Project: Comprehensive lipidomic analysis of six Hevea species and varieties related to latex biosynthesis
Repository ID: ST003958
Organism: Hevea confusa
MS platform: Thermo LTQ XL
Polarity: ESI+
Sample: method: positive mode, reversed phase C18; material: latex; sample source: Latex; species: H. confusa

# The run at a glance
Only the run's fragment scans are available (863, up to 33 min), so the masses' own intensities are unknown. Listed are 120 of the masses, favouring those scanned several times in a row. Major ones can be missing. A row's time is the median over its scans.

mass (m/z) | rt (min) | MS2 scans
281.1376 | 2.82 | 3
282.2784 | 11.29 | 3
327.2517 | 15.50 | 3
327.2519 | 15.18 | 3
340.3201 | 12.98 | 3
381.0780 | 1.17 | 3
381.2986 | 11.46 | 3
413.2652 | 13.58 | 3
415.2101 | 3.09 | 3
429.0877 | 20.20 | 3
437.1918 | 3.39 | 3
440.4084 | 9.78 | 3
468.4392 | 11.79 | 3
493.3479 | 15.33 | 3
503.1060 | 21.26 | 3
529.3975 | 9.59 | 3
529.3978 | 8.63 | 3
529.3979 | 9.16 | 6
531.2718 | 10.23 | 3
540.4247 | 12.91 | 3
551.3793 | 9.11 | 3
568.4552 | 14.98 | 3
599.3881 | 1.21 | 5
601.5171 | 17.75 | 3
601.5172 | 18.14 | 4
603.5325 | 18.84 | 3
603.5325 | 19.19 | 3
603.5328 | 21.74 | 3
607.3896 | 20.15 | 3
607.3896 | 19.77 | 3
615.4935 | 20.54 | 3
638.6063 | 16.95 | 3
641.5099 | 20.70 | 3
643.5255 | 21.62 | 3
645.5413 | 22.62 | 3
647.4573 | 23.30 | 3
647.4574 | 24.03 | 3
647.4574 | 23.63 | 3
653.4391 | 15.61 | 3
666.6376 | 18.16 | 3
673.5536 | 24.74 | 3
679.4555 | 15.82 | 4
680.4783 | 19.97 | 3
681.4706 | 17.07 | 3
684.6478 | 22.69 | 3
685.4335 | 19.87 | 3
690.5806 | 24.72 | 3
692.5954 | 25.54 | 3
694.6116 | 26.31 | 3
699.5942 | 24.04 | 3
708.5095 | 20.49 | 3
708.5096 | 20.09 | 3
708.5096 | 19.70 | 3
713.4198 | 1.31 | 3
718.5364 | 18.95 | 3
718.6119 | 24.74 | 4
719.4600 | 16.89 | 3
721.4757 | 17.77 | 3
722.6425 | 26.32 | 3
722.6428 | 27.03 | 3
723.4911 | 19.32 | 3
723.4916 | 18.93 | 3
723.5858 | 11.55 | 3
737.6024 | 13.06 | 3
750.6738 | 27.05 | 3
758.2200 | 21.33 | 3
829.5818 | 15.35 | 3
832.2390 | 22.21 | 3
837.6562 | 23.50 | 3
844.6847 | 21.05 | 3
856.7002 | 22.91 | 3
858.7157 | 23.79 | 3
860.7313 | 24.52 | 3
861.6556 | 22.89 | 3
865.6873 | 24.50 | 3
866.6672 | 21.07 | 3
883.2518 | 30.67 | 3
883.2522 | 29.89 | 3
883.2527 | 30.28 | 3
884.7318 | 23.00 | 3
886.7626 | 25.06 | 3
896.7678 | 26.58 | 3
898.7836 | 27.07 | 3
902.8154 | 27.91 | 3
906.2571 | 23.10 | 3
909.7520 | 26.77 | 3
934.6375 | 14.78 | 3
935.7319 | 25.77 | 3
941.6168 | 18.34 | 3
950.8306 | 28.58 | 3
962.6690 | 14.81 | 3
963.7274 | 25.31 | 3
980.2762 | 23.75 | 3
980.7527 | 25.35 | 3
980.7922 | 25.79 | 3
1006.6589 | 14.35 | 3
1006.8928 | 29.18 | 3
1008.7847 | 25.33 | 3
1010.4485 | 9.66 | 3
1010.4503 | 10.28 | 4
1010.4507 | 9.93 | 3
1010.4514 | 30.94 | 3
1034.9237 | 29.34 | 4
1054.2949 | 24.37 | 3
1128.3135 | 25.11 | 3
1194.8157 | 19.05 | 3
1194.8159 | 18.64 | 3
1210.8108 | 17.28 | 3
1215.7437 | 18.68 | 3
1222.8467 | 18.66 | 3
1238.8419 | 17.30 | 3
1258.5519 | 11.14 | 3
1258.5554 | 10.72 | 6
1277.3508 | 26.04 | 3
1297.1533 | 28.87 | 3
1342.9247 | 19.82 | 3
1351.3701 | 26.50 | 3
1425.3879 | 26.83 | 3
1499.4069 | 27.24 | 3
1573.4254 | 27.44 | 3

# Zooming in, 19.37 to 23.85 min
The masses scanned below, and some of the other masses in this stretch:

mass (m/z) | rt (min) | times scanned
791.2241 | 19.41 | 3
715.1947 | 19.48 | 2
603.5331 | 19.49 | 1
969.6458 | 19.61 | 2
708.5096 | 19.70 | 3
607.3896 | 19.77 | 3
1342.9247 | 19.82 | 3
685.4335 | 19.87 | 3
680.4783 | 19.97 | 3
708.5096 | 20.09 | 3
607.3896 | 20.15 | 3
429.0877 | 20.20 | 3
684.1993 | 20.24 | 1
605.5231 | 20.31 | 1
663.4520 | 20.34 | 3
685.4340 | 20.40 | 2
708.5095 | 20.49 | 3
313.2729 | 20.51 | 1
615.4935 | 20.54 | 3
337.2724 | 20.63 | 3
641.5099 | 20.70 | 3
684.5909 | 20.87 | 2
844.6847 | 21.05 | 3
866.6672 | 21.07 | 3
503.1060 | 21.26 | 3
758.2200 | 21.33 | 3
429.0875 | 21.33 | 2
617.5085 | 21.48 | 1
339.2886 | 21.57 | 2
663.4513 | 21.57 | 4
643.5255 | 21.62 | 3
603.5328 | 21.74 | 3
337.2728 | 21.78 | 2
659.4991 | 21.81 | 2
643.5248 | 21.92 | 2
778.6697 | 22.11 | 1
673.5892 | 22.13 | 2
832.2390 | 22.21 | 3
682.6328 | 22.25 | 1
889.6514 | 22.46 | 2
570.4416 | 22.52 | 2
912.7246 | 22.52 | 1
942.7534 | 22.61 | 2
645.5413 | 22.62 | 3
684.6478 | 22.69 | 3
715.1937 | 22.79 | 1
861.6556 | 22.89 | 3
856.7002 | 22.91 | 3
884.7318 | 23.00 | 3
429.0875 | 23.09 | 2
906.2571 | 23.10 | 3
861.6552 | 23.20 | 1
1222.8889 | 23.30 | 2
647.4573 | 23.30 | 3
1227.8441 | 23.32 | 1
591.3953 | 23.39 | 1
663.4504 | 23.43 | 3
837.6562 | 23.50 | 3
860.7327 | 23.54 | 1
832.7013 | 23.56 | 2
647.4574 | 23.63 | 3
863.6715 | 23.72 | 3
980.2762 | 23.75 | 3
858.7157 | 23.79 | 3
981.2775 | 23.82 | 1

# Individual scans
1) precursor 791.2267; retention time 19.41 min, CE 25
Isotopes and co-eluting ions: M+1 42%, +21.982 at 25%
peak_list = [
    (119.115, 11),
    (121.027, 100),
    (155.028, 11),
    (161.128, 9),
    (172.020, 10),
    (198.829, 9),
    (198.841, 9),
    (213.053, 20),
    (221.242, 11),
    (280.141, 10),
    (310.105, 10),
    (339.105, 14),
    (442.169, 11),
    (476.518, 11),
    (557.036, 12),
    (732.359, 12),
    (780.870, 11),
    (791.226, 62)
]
Formula: undetermined. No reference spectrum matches.

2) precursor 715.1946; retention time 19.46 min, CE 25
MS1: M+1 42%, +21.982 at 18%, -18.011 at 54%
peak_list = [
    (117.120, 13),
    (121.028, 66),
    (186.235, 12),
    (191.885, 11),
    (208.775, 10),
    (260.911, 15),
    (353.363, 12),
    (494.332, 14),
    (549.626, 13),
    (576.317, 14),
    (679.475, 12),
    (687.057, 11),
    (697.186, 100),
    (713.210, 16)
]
Candidate ion formulas, none certain: C33H35N2O16+, score 0.40. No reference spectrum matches.

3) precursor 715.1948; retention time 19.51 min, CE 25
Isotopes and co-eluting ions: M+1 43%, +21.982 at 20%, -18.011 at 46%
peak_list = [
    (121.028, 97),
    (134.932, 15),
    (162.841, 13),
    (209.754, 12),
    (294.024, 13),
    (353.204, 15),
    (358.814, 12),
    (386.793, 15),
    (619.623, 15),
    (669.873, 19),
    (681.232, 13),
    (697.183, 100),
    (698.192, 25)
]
Precursor loses H2O to 697.183. Candidate ion formulas, none certain: C33H35N2O16+, score 0.15. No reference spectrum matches.

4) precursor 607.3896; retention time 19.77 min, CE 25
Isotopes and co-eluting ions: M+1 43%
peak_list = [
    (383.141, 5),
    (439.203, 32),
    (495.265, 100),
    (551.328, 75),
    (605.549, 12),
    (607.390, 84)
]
Ion C38H56O4P+, likely [M+H]+ of C38H55O4P; structure open.

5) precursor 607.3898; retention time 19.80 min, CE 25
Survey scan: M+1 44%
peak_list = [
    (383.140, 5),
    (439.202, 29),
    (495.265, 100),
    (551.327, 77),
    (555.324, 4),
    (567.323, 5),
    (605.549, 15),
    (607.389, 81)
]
Ion C38H56O4P+, likely [M+H]+ of C38H55O4P; structure open.
Possible structures for C38H55O4P [M+H]+ (probability):
- CC(C)(C)c1ccc(OP(=O)(Oc2ccc(C(C)(C)C)cc2C(C)(C)C)Oc2ccc(C(C)(C)C)cc2C(C)(C)C)cc1 (in silico) (16%)
- (2-tert-butylphenyl) bis(2,4-ditert-butylphenyl) phosphate, CC(C)(C)c1ccc(OP(=O)(Oc2ccccc2C(C)(C)C)Oc2ccc(C(C)(C)C)cc2C(C)(C)C)c(C(C)(C)C)c1 (4%)
- none of these (80%)
Peaks:
- 607.389: C38H56O4P+ precursor
- 551.327: C34H48O4P+ (loss of C4H8)
- 495.265: C30H40O4P+ (loss of C8H16)
- 439.202: C26H32O4P+ (loss of C12H24)
- 383.140: C22H24O4P+

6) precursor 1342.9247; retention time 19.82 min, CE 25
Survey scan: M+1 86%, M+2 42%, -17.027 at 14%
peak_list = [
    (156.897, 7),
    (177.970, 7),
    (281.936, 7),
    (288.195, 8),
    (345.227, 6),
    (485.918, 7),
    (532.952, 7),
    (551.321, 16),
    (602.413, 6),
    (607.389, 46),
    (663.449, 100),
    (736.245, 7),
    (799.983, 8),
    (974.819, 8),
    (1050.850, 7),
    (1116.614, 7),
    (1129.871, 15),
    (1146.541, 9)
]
Tentative composition C84H130NO8P2+. Another ion of the same compound would help confirm this. Much of the strong signal is not assigned to this ion.

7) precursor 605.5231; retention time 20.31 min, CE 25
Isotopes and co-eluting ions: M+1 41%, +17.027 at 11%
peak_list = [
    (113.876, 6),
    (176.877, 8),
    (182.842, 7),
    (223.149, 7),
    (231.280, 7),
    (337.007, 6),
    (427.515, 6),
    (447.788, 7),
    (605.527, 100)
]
Likely inorganic or metal-containing ion.

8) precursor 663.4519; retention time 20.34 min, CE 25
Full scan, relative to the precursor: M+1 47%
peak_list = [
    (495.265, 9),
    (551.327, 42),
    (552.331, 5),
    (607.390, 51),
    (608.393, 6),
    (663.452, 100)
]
Tentative: Tris(2,4-di-tert-butylphenyl)phosphate (C42H63O4P, [M+H]+), CC(C)(C)c1ccc(OP(=O)(Oc2ccc(C(C)(C)C)cc2C(C)(C)C)Oc2ccc(C(C)(C)C)cc2C(C)(C)C)c(C(C)(C)C)c1, or a close isomer. Belongs to Organic acids and derivatives > Organic phosphoric acids and derivatives.
Peaks:
- 663.452: C42H64O4P+ precursor
- 607.390: C38H56O4P+ (loss of C4H8)
- 551.327: C34H48O4P+ (loss of C8H16)
- 495.265: C30H40O4P+ (loss of C12H24)

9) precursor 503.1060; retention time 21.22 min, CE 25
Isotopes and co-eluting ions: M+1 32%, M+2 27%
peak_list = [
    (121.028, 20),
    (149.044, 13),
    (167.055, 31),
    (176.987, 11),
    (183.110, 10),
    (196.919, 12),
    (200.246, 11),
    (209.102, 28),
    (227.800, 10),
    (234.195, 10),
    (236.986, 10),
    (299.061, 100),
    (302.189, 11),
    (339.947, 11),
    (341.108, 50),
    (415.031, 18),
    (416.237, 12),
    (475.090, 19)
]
Formula: undetermined. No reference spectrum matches.

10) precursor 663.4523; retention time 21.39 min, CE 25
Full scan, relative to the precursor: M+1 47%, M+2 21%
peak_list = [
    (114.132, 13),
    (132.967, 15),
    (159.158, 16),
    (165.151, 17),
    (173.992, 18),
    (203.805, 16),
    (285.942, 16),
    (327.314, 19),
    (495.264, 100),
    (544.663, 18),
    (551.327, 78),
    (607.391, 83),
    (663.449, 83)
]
Likely Tris(2,4-di-tert-butylphenyl)phosphate, CC(C)(C)c1ccc(OP(=O)(Oc2ccc(C(C)(C)C)cc2C(C)(C)C)Oc2ccc(C(C)(C)C)cc2C(C)(C)C)c(C(C)(C)C)c1 (C42H63O4P, [M+H]+).

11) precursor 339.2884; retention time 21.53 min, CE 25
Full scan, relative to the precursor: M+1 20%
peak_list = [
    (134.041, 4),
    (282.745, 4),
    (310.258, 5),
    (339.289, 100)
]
Tentative composition C21H39O3+. A better scan would help confirm this.

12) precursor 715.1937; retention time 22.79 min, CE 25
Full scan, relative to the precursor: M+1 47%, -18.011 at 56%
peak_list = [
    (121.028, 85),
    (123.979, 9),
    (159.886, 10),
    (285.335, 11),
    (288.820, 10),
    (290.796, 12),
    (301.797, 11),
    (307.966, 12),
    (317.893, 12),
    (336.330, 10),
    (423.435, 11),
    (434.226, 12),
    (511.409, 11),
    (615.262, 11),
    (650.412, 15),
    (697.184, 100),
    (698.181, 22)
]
Candidate ion formulas, none certain: C28H40KN2O17+, score 0.38. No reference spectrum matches.

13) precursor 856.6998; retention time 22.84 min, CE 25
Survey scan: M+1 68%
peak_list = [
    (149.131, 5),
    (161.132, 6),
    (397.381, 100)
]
Ion C53H94NO7+, likely [M+NH4]+ of C53H90O7; structure open. Likely class: Steroids and steroid derivatives.
Possible structures for C53H90O7 [M+NH4]+ (probability):
- CCCCCC=CCC=CCCCCCCCC(=O)OCC1OC(OC2CCC3(C)C(=CCC4C3CCC3(C)C(C(C)CCC(CC)C(C)C)CCC43)C2)C(O)C(O)C1O (29%)
- CCCCCC=CCC=CCCCCCCCC(=O)OC1C(O)C(CO)OC(OC2CCC3(C)C(=CCC4C3CCC3(C)C(C(C)CCC(CC)C(C)C)CCC43)C2)C1O (7%)
- none of these (64%)
Peaks:
- 397.381: C29H49+
- 161.132: C12H17+
- 149.131: C11H17+

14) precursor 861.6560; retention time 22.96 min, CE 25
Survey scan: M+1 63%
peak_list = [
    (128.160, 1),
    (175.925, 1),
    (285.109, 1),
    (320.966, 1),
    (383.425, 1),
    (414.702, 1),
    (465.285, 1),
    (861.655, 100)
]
Elutes with scan 13, and together they fit one molecule, C53H90O7, as [M+NH4]+ there and [M+Na]+ here. That would make the ion C53H90NaO7+.

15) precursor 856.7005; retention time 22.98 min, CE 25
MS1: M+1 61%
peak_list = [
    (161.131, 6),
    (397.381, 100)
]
CCCCCC=CCC=CCCCCCCCC(=O)OCC1OC(OC2CCC3(C)C(=CCC4C3CCC3(C)C(C(C)CCC(CC)C(C)C)CCC43)C2)C(O)C(O)C1O or a close isomer (C53H90O7, [M+NH4]+). A better scan would help confirm this.
Possible structures for C53H90O7 [M+NH4]+ (probability):
- CCCCCC=CCC=CCCCCCCCC(=O)OCC1OC(OC2CCC3(C)C(=CCC4C3CCC3(C)C(C(C)CCC(CC)C(C)C)CCC43)C2)C(O)C(O)C1O (32%)
- CCCCCCC=CCC=CCCCCCCC(=O)OCC1OC(OC2CCC3(C)C(=CCC4C3CCC3(C)C(C(C)CCC(CC)C(C)C)CCC43)C2)C(O)C(O)C1O (11%)
- CCCCCCC=CCC=CCCCCCCCC(=O)OCC1OC(OC2CCC3(C)C(=CCC4C3CCC3(C)C(C(C)CCC(C)C(C)C)CCC43)C2)C(O)C(O)C1O (10%)
- CCCCCCCCCC=CCCCCCCCC(=O)OCC1OC(OC2CCC3(C)C(=CCC4C3CCC3(C)C(C(C)C=CC(C)C(C)C)CCC43)C2)C(O)C(O)C1O (7%)
- CCCCCC=CCC=CCCCCCCCC(=O)OC1C(O)C(CO)OC(OC2CCC3(C)C(=CCC4C3CCC3(C)C(C(C)CCC(CC)C(C)C)CCC43)C2)C1O (4%)
- none of these (36%)
Peaks:
- 397.381: C29H49+

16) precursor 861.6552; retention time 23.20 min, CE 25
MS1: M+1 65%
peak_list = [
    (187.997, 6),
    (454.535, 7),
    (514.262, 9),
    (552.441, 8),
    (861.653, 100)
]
Tentative composition C53H90NaO7+. Another ion of the same compound would help confirm this.

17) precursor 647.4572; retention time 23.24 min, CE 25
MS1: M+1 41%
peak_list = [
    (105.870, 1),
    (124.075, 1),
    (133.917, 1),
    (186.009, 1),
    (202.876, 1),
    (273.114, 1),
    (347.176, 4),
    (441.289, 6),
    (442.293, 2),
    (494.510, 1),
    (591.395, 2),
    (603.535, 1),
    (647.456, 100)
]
Tentatively Irgafos 168, CC(C)(C)c1ccc(OP(Oc2ccc(C(C)(C)C)cc2C(C)(C)C)Oc2ccc(C(C)(C)C)cc2C(C)(C)C)c(C(C)(C)C)c1 (C42H63O3P, [M+H]+).

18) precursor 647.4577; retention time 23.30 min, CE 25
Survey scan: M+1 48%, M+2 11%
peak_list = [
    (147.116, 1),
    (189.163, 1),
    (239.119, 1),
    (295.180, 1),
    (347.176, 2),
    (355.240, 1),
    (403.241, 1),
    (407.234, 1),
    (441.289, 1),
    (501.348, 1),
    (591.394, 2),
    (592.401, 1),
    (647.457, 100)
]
Ion C42H64O3P+, likely [M+H]+ of C42H63O3P; structure open. Likely class: Benzene and substituted derivatives.
Peaks:
- 647.457: C42H64O3P+ precursor
- 592.401: C38H57O3P+•
- 591.394: C38H56O3P+ (loss of C4H8)
- 501.348: C31H50O3P+ (loss of C11H14)
- 355.240: C27H31+
- 347.176: C20H28O3P+
- 189.163: C14H21+
- 147.116: C11H15+

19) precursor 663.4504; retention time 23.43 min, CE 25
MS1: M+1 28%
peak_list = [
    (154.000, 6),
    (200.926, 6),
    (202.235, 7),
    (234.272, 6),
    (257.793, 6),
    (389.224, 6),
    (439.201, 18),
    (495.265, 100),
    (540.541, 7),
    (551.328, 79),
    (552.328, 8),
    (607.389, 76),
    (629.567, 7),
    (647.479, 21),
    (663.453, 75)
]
Ion formula C42H64O4P+; adduct and structure open.

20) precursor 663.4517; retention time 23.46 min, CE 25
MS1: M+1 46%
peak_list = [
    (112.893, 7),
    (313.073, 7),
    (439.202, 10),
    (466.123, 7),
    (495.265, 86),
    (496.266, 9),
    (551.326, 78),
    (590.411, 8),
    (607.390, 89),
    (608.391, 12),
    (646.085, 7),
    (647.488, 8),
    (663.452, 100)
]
Likely Tris(2,4-di-tert-butylphenyl)phosphate, CC(C)(C)c1ccc(OP(=O)(Oc2ccc(C(C)(C)C)cc2C(C)(C)C)Oc2ccc(C(C)(C)C)cc2C(C)(C)C)c(C(C)(C)C)c1 or a close isomer (C42H63O4P, [M+H]+). Likely class: Organic phosphoric acids and derivatives.
Possible structures for C42H63O4P [M+H]+ (probability):
- Tris(2,4-di-tert-butylphenyl)phosphate, CC(C)(C)c1ccc(OP(=O)(Oc2ccc(C(C)(C)C)cc2C(C)(C)C)Oc2ccc(C(C)(C)C)cc2C(C)(C)C)c(C(C)(C)C)c1 (39%)
- tris(3,5-ditert-butylphenyl) phosphate, CC(C)(C)c1cc(OP(=O)(Oc2cc(C(C)(C)C)cc(C(C)(C)C)c2)Oc2cc(C(C)(C)C)cc(C(C)(C)C)c2)cc(C(C)(C)C)c1 (4%)
- none of these (57%)
Peaks:
- 663.452: C42H64O4P+ precursor
- 607.390: C38H56O4P+ (loss of C4H8)
- 551.326: C34H48O4P+ (loss of C8H16)
- 495.265: C30H40O4P+ (loss of C12H24)
- 439.202: C26H32O4P+

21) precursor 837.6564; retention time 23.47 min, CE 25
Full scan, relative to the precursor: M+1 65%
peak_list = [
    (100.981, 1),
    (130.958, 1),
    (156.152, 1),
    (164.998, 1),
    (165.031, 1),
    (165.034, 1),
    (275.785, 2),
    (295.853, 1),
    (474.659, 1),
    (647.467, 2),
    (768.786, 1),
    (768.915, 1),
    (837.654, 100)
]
Tentative composition C51H90NaO7+. Another ion of the same compound would help confirm this.

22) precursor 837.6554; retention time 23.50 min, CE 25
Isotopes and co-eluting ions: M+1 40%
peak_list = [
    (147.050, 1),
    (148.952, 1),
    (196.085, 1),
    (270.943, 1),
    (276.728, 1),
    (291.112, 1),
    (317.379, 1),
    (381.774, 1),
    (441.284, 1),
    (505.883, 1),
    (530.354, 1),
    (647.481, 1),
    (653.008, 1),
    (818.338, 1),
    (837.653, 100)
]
Tentative composition C51H90NaO7+. Another ion of the same compound would help confirm this.

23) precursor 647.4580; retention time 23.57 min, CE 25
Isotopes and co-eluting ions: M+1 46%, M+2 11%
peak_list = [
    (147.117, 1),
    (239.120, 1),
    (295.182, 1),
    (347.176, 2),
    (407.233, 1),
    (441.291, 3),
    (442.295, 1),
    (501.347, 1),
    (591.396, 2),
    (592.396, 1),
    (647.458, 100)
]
Ion C42H64O3P+, likely [M+H]+ of C42H63O3P; structure open.

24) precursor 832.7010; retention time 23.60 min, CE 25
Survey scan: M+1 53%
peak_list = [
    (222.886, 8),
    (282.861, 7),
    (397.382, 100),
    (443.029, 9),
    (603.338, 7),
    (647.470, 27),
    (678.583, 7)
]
Tentatively Sitoindoside I, CCCCCCCCCCCCCCCC(=O)OCC1OC(OC2CCC3(C)C(=CCC4C3CCC3(C)C(C(C)CCC(CC)C(C)C)CCC43)C2)C(O)C(O)C1O or a related isomer (C51H90O7, [M+NH4]+). Likely class: Steroids and steroid derivatives.
Peaks:
- 397.382: C29H49+

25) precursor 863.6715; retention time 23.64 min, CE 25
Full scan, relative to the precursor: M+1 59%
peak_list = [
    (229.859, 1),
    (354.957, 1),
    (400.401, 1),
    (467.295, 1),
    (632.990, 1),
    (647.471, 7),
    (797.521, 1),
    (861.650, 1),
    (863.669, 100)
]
Ion formula C53H92NaO7+; adduct and structure open. Another ion of the same compound would help confirm this.

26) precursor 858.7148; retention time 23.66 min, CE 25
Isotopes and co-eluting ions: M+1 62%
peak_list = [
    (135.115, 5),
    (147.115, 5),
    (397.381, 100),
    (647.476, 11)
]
Tentatively Sitoindoside II, CCCCCCCCC=CCCCCCCCC(=O)OCC1OC(OC2CCC3(C)C(=CCC4C3CCC3(C)C(C(C)CCC(CC)C(C)C)CCC43)C2)C(O)C(O)C1O or a related isomer (C53H92O7, [M+NH4]+). A better scan would help confirm this.
Peaks:
- 397.381: C29H49+
- 147.115: C11H15+
- 135.115: C10H15+

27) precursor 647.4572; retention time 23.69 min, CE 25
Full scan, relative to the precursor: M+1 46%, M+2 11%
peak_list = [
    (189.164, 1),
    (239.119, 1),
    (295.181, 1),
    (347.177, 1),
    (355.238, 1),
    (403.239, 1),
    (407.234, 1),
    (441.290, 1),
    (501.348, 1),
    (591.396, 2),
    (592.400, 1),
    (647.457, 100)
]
Ion C42H64O3P+, likely [M+H]+ of C42H63O3P; structure open. Likely class: Benzene and substituted derivatives.
Peaks:
- 647.457: C42H64O3P+ precursor
- 501.348: C31H50O3P+ (loss of C11H14)
- 355.238: C20H36O3P+
- 347.177: C27H23+
- 189.164: C14H21+

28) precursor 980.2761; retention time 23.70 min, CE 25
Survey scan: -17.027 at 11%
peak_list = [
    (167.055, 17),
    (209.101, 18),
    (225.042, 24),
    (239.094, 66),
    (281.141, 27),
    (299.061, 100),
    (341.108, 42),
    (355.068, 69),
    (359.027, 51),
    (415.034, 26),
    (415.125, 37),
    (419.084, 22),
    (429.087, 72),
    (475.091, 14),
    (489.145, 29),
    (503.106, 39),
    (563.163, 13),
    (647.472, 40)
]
Likely siloxane background ion. A better scan would help confirm this.

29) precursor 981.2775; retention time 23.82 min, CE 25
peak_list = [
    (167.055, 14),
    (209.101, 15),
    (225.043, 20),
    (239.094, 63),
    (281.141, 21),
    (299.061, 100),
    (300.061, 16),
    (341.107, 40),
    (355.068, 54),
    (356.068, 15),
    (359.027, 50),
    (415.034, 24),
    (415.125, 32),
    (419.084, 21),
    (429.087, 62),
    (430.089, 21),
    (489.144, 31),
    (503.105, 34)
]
Likely siloxane background ion.

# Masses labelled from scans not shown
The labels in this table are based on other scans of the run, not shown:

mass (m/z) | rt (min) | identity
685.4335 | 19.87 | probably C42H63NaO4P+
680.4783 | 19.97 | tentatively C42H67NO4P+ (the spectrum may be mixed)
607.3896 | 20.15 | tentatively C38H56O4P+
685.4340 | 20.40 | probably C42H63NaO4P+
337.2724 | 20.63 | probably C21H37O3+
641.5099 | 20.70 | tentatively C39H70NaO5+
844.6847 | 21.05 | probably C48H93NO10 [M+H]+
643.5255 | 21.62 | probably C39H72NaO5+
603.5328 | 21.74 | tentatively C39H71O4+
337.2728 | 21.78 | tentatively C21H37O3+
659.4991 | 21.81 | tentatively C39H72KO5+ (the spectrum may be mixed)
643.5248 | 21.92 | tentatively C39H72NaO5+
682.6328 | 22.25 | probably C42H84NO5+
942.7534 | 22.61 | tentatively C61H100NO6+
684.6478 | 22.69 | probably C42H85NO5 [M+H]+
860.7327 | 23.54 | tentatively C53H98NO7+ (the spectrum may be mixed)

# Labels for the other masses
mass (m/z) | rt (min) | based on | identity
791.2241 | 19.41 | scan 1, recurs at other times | unlabelled (perhaps background, or a peak's tail)
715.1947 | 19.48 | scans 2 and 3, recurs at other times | unlabelled (perhaps background, or a peak's tail)
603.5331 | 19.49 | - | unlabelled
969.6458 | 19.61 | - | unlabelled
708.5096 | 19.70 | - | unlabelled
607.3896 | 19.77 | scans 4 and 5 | probably C38H55O4P [M+H]+
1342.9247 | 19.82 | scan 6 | tentatively C84H130NO8P2+ (the spectrum may be mixed)
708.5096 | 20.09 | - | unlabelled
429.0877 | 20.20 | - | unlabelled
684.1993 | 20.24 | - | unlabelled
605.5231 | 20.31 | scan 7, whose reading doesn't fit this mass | unlabelled
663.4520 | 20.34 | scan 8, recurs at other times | tentatively Tris(2,4-di-tert-butylphenyl)phosphate or an isomer, C42H63O4P [M+H]+, usually a lab contaminant (perhaps background, or a peak's tail)
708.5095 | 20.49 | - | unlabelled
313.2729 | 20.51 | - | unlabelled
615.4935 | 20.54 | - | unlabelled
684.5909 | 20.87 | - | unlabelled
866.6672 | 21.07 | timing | probably [M+Na]+ of the molecule that gives 844.6847 (C48H93NO10)
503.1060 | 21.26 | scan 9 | unlabelled
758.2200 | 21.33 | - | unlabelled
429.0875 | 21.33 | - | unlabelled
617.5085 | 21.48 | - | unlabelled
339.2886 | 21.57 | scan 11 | tentatively C21H39O3+
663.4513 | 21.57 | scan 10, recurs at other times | likely Tris(2,4-di-tert-butylphenyl)phosphate, C42H63O4P [M+H]+, usually a lab contaminant (perhaps background, or a peak's tail)
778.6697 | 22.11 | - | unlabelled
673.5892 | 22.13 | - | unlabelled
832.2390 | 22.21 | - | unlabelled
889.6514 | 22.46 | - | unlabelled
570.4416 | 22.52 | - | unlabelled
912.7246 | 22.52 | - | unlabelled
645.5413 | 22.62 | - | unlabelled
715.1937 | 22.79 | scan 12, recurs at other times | unlabelled (perhaps background, or a peak's tail)
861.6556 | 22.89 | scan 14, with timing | probably [M+Na]+ of the molecule that gives 856.7002 (C53H90O7)
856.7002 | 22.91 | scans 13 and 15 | likely CCCCCC=CCC=CCCCCCCCC(=O)OCC1OC(OC2CCC3(C)C(=CCC4C3CCC3(C)C(C(C)CCC(CC)C(C)C)CCC43)C2)C(O)C(O)C1O or an isomer, C53H90O7 [M+NH4]+
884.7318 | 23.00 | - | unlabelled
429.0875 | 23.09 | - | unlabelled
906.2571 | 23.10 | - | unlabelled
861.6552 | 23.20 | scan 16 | tentatively C53H90NaO7+
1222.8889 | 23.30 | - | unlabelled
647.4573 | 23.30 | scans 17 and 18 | tentatively Irgafos 168, C42H63O3P [M+H]+, usually a lab contaminant
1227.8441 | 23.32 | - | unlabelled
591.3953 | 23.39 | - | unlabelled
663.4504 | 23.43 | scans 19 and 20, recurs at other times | likely Tris(2,4-di-tert-butylphenyl)phosphate or an isomer, C42H63O4P [M+H]+, usually a lab contaminant (perhaps background, or a peak's tail)
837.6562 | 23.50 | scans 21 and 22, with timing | probably [M+Na]+ of the molecule that gives 832.7013 (tentatively Sitoindoside I or an isomer)
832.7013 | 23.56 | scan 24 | tentatively Sitoindoside I or an isomer, C51H90O7 [M+NH4]+
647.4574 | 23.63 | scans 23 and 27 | probably C42H63O3P [M+H]+
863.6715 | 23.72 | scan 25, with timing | probably [M+Na]+ of the molecule that gives 858.7157 (tentatively Sitoindoside II or an isomer)
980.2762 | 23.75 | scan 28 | probably a siloxane background ion
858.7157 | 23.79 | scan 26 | tentatively Sitoindoside II or an isomer, C53H92O7 [M+NH4]+
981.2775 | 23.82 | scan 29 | probably a siloxane background ion

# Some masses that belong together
- At 21.05 min, 2 masses probably come from one molecule, C48H93NO10: 844.6847 [M+H]+ and 866.6672 [M+Na]+.
- At 22.91 min, 2 masses probably come from one molecule, likely CCCCCC=CCC=CCCCCCCCC(=O)OCC1OC(OC2CCC3(C)C(=CCC4C3CCC3(C)C(C(C)CCC(CC)C(C)C)CCC43)C2)C(O)C(O)C1O or an isomer (C53H90O7): 856.7002 [M+NH4]+ and 861.6556 [M+Na]+.
- At 23.56 min, 2 masses probably come from one molecule, tentatively Sitoindoside I or an isomer (C51H90O7): 832.7013 [M+NH4]+ and 837.6562 [M+Na]+.
- At 23.79 min, 2 masses probably come from one molecule, tentatively Sitoindoside II or an isomer (C53H92O7): 858.7157 [M+NH4]+ and 863.6715 [M+Na]+.